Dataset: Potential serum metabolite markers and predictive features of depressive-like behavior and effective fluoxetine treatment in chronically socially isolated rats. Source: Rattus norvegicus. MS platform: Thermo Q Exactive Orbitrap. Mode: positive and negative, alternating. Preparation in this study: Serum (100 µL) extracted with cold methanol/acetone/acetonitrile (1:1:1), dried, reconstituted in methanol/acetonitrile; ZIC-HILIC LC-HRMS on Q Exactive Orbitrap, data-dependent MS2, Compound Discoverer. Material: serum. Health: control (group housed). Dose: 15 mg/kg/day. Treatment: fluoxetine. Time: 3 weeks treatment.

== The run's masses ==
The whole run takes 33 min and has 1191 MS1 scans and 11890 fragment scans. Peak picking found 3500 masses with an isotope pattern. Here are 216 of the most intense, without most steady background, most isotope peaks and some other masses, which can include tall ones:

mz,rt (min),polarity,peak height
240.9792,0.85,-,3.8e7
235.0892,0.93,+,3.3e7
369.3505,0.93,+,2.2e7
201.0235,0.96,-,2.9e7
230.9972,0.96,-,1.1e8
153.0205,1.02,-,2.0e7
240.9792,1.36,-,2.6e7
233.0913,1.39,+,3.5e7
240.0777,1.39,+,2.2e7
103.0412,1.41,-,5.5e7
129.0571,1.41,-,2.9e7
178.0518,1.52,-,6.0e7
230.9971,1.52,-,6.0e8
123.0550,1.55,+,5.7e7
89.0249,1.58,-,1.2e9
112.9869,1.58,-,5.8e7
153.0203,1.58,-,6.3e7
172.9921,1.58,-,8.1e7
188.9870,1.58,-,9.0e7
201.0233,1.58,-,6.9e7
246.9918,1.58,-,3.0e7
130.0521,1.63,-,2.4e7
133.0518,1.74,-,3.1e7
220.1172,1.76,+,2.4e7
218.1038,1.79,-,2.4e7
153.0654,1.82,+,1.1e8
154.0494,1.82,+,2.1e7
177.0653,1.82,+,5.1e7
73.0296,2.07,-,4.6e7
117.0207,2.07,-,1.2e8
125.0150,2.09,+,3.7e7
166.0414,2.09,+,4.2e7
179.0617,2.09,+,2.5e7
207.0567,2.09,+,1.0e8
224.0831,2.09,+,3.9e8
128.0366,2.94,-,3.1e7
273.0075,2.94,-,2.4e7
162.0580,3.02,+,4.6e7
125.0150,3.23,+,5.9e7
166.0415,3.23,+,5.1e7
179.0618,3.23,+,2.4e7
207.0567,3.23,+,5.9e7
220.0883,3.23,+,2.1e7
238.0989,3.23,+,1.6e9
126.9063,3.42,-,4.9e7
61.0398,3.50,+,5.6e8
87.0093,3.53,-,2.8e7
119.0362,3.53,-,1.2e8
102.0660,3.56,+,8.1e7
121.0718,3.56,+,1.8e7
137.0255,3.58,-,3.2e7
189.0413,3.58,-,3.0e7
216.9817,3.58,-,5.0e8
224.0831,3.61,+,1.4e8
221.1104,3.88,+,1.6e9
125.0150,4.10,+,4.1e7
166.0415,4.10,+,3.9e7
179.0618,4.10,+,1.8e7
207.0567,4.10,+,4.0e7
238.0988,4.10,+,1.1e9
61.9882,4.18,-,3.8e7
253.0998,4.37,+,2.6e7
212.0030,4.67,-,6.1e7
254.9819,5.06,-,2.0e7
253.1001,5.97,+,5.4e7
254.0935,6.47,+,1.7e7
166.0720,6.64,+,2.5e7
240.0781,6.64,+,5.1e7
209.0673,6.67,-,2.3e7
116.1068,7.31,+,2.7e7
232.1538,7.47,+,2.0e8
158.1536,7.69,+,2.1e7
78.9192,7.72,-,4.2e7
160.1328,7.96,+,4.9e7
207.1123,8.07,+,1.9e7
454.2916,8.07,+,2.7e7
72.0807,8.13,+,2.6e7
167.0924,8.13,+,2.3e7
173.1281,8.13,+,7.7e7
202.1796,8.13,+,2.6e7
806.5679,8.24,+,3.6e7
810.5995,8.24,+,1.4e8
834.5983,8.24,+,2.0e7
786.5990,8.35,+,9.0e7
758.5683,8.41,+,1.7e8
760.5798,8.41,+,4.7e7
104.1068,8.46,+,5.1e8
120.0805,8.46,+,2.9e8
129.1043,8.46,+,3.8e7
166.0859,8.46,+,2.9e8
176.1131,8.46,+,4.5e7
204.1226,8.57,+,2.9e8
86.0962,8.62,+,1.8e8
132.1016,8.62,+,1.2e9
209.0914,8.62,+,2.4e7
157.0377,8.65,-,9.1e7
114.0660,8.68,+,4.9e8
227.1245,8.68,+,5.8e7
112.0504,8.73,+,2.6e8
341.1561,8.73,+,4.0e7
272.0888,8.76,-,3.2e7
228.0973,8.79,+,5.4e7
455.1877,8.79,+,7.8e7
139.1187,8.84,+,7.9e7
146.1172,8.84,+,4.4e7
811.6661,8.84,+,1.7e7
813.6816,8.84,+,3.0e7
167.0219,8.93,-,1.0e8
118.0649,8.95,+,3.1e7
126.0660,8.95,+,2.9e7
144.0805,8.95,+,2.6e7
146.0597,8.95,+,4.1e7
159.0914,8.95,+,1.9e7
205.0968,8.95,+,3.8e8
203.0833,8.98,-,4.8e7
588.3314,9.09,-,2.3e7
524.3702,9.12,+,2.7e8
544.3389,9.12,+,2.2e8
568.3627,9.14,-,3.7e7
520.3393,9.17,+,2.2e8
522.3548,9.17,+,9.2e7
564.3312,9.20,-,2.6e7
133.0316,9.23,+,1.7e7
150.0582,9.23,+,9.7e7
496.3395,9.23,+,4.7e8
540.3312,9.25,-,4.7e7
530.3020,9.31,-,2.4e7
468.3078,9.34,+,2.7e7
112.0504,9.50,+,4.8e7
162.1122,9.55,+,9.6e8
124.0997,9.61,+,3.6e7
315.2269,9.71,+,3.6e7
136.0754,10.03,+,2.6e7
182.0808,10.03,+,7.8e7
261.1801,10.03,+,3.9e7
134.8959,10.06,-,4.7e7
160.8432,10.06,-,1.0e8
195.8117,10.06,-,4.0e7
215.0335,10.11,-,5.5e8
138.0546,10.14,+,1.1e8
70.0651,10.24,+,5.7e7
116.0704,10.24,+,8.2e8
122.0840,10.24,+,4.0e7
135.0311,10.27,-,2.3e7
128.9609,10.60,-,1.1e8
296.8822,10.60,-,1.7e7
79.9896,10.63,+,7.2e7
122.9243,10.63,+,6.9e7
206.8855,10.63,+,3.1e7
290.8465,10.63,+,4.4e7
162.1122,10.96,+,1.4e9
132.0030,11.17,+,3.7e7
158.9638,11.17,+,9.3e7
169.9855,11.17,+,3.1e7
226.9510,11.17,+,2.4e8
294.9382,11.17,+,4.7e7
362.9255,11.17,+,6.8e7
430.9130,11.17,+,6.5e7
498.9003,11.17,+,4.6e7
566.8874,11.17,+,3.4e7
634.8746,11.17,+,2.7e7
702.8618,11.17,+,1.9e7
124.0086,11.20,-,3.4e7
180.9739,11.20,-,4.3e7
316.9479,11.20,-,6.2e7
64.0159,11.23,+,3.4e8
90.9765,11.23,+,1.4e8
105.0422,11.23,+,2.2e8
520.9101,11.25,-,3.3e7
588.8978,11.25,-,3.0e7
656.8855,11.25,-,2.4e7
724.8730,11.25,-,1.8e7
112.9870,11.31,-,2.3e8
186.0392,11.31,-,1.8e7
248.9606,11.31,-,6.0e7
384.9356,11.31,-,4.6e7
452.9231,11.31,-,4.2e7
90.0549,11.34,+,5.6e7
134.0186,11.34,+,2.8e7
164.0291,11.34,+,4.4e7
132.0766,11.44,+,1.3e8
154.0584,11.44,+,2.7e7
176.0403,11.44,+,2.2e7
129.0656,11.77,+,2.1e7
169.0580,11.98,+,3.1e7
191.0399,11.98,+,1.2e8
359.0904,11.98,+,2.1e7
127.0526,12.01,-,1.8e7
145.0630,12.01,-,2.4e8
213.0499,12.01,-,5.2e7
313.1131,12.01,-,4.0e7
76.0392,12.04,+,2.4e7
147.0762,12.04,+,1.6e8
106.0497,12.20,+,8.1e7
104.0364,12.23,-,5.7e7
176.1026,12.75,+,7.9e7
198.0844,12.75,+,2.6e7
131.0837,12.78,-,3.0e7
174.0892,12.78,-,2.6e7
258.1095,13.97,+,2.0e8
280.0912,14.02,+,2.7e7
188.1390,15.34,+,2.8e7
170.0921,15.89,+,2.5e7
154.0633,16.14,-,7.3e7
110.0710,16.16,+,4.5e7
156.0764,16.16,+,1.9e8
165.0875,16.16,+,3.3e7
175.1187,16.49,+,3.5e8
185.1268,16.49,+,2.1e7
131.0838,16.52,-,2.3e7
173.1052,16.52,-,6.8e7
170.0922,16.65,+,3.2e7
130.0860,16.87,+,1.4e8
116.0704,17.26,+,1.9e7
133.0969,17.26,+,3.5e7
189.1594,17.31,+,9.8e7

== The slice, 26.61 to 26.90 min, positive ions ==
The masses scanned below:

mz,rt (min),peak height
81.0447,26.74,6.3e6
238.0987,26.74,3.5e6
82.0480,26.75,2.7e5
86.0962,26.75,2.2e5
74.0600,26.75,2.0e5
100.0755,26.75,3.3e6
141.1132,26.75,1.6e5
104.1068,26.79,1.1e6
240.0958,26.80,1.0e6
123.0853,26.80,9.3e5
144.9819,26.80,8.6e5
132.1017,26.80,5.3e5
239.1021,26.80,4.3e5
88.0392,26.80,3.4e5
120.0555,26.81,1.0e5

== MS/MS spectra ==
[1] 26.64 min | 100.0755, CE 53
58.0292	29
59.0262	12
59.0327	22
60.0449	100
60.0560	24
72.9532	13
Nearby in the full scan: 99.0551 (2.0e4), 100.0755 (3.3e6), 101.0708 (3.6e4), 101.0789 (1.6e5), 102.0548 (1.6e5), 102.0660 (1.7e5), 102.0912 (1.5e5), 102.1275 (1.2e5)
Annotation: Ion formula C5H10NO+; adduct and structure open.
Peaks: 58.0292: C2H4NO+ loss of C3H6; 60.0449: C2H6NO+ loss of C3H4

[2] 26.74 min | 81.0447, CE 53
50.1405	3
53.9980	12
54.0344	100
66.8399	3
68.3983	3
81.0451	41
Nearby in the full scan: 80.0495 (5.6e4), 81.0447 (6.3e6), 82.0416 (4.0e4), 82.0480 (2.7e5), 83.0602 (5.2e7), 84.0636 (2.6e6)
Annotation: Likely formula C4H4N2 ([M+H]+, ion C4H5N2+).
Structure candidates for C4H4N2 [M+H]+, most likely first: Pyrimidine, c1cncnc1: 29%; Pyridazine, c1ccnnc1: 7%; Pyrazine, c1cnccn1: 7%; none of these: 57%
Peaks: 54.0344: C3H4N+ loss of HCN; 81.0451: C4H5N2+ (precursor)

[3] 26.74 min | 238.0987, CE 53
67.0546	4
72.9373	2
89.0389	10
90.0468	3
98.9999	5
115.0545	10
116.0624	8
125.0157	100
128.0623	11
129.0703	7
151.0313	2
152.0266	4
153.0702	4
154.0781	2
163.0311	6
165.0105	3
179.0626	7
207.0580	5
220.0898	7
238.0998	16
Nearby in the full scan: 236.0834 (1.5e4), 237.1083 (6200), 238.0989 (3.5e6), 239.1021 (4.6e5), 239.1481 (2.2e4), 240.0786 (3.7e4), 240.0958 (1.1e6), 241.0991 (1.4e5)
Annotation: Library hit: Ketamine; C13H16ClNO; [M+H]+; CNC1(c2ccccc2Cl)CCCCC1=O. Class: Benzenoids / Benzene and substituted derivatives.
Peaks: 67.0546: C5H7+ loss of C8H10ClNO; 89.0389: C7H5+ loss of C6H12ClNO; 98.9999: C5H4Cl+ loss of C8H13NO; 115.0545: C9H7+ loss of C4H10ClNO; 125.0157: C7H6Cl+ chlorobenzyl; 128.0623: C10H8+•; 129.0703: C10H9+ loss of C3H8ClNO; 151.0313: C9H8Cl+ loss of C4H9NO; 152.0266: C8H7ClN+ loss of C5H10O; 163.0311: C10H8Cl+ loss of C3H9NO; 165.0105: C9H6ClO+ loss of C4H11N; 238.0998: C13H17ClNO+ (precursor)

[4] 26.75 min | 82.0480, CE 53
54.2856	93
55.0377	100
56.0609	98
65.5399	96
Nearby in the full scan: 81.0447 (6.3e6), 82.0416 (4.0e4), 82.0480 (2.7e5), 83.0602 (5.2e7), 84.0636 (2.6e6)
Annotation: Ion formula C4H5N2+; adduct and structure open. The selected precursor is its M+1 isotope peak.

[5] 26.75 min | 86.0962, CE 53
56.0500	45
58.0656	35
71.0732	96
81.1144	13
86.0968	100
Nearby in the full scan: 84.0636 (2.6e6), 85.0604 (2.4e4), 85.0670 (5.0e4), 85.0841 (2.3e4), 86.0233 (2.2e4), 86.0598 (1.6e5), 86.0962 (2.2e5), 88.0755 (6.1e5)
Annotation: Ion formula C5H12N+; adduct and structure open. Likely class: Organonitrogen compounds.
Peaks: 56.0500: C3H6N+ loss of C2H6; 58.0656: C3H8N+ loss of C2H4; 86.0968: C5H12N+ (precursor)

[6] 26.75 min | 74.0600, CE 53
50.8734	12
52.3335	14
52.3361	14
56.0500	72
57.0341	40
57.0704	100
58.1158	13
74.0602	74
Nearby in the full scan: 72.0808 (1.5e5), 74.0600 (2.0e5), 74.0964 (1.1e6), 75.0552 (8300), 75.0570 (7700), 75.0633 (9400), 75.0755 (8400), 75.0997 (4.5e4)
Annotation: Likely formula C3H7NO ([M+H]+, ion C3H8NO+). The spectrum may be mixed.

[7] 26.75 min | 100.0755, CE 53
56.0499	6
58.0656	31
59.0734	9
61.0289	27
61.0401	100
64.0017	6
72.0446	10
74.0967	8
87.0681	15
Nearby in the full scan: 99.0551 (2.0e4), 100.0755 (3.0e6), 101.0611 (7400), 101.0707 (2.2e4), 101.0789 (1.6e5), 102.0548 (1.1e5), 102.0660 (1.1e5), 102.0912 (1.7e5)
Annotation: Ion formula C5H10NO+; adduct and structure open. Some main peaks are unassigned, so the spectrum may be mixed.

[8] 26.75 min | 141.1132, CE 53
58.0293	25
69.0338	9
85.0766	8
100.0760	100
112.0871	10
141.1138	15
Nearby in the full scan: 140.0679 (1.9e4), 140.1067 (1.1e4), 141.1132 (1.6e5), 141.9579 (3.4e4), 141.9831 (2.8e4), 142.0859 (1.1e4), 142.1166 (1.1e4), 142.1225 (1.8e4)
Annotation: Best ion formula, uncertain: C6H13N4+. Some main peaks are unassigned, so the spectrum may be mixed.

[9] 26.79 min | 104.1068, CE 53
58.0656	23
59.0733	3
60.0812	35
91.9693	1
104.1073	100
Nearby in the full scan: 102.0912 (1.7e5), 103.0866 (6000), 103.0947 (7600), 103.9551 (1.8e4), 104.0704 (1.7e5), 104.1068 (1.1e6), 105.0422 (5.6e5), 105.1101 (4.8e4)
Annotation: Tentatively Choline, C[N+](C)(C)CCO or a related isomer (C5H14NO, [M]+). Likely class: Organonitrogen compounds.
Structure candidates for C5H14NO [M]+, most likely first: Choline, C[N+](C)(C)CCO: 46%; none of these: 54%
Peaks: 58.0656: C3H8N+ loss of C2H6O; 60.0812: C3H10N+ loss of C2H4O; 104.1073: C5H14NO+ (precursor)

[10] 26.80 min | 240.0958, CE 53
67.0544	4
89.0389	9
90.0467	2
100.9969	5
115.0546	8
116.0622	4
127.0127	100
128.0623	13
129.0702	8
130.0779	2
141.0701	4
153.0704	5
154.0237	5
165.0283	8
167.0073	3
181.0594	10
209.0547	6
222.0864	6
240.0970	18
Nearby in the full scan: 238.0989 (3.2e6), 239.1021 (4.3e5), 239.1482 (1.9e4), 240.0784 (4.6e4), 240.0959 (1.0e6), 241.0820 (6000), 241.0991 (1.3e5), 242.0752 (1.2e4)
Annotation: Ion formula C13H17ClNO+; adduct and structure open. The selected precursor is its M+2 isotope peak.

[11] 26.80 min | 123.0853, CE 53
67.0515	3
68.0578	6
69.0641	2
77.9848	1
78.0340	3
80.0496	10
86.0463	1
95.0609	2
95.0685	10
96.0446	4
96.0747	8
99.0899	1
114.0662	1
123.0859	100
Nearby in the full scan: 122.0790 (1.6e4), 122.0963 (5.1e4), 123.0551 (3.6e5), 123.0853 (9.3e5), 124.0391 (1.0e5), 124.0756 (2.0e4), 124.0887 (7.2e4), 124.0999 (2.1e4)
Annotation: Mass differences fit HCN to 96.0747.

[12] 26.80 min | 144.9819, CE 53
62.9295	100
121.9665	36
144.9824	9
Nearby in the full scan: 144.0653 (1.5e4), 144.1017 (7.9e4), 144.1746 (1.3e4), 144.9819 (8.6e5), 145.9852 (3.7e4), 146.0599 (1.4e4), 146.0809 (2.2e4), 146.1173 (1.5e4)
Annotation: Reads as inorganic or metal-containing ion. A better scan would help confirm this.

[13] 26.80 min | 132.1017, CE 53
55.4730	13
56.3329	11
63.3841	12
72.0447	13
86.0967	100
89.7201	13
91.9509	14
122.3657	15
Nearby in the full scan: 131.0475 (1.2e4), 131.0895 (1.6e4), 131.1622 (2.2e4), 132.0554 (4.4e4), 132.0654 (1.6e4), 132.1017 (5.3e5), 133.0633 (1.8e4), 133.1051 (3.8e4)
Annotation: Likely formula C6H13NO2 ([M+H]+, ion C6H14NO2+). Likely class: Carboxylic acids and derivatives.
Structure candidates for C6H13NO2 [M+H]+, most likely first: Isoleucine, CCC(C)C(N)C(=O)O: 27%; Leucine, CC(C)CC(N)C(=O)O: 6%; none of these: 67%
Peaks: 72.0447: C3H6NO+ loss of C3H8O; 86.0967: C5H12N+ loss of CH2O2

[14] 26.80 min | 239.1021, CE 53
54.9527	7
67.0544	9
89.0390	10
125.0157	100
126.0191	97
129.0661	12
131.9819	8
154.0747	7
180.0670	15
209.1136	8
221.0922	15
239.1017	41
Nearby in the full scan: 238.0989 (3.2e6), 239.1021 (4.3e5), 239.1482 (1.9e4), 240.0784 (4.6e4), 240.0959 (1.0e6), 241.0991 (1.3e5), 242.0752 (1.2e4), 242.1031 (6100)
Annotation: Ion formula C13H17ClNO+; adduct and structure open. The selected precursor is its M+1 isotope peak.

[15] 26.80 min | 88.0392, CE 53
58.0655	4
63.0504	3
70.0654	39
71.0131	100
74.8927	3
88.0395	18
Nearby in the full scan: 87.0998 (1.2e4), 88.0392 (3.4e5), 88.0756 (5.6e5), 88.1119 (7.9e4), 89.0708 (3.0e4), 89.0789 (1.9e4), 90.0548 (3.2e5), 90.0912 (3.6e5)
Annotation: Ion formula C3H6NO2+; adduct and structure open.
Peaks: 71.0131: C3H3O2+ loss of NH3; 88.0395: C3H6NO2+ (precursor)

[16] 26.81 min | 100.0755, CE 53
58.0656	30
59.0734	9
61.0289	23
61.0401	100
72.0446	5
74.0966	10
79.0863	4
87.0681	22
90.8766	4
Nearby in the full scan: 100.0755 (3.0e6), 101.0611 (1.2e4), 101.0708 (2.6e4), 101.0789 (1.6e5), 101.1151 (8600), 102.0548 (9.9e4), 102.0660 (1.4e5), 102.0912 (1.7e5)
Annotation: Ion formula C5H10NO+; adduct and structure open. Some main peaks are unassigned, so the spectrum may be mixed.

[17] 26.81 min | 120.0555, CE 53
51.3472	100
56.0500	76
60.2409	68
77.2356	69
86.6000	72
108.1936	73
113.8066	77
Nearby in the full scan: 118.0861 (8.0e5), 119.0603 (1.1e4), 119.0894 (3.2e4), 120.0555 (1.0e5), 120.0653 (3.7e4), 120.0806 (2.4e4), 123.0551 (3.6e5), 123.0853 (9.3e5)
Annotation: Best ion formula, uncertain: C6H6N3+. A better scan would help confirm this. Some main peaks are unassigned, so the spectrum may be mixed.

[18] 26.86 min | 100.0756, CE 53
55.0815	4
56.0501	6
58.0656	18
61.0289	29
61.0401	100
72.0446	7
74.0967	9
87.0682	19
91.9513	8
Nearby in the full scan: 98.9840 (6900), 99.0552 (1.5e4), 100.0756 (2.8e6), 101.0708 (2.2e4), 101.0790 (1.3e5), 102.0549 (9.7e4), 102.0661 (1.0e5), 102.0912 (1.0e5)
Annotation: Ion formula C5H10NO+; adduct and structure open. Some main peaks are unassigned, so the spectrum may be mixed.

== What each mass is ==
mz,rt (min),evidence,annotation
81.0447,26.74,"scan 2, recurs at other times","probably C4H4N2 [M+H]+ (perhaps background, or a peak's tail)"
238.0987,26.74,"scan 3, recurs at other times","putatively Ketamine, C13H16ClNO [M+H]+ (perhaps background, or a peak's tail)"
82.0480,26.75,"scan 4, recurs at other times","perhaps an isotope peak of C4H5N2+ (perhaps background, or a peak's tail)"
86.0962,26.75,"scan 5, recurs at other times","C5H12N+ (perhaps background, or a peak's tail)"
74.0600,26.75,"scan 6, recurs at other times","probably C3H7NO [M+H]+ (the spectrum may be mixed) (perhaps background, or a peak's tail)"
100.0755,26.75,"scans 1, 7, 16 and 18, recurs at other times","C5H10NO+ (perhaps background, or a peak's tail)"
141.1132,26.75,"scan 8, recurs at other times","tentatively C6H13N4+ (the spectrum may be mixed) (perhaps background, or a peak's tail)"
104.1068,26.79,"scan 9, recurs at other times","tentatively Choline or an isomer, C5H14NO [M]+ (perhaps background, or a peak's tail)"
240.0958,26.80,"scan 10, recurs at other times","perhaps an isotope peak of C13H17ClNO+ (perhaps background, or a peak's tail)"
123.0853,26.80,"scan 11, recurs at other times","no label (perhaps background, or a peak's tail)"
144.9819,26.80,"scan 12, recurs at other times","probably an inorganic or metal-containing ion (perhaps background, or a peak's tail)"
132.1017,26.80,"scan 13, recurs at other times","probably C6H13NO2 [M+H]+ (perhaps background, or a peak's tail)"
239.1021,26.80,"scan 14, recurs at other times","perhaps an isotope peak of C13H17ClNO+ (perhaps background, or a peak's tail)"
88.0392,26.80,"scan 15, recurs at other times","C3H6NO2+ (perhaps background, or a peak's tail)"
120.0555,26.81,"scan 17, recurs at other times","tentatively C6H6N3+ (the spectrum may be mixed) (perhaps background, or a peak's tail)"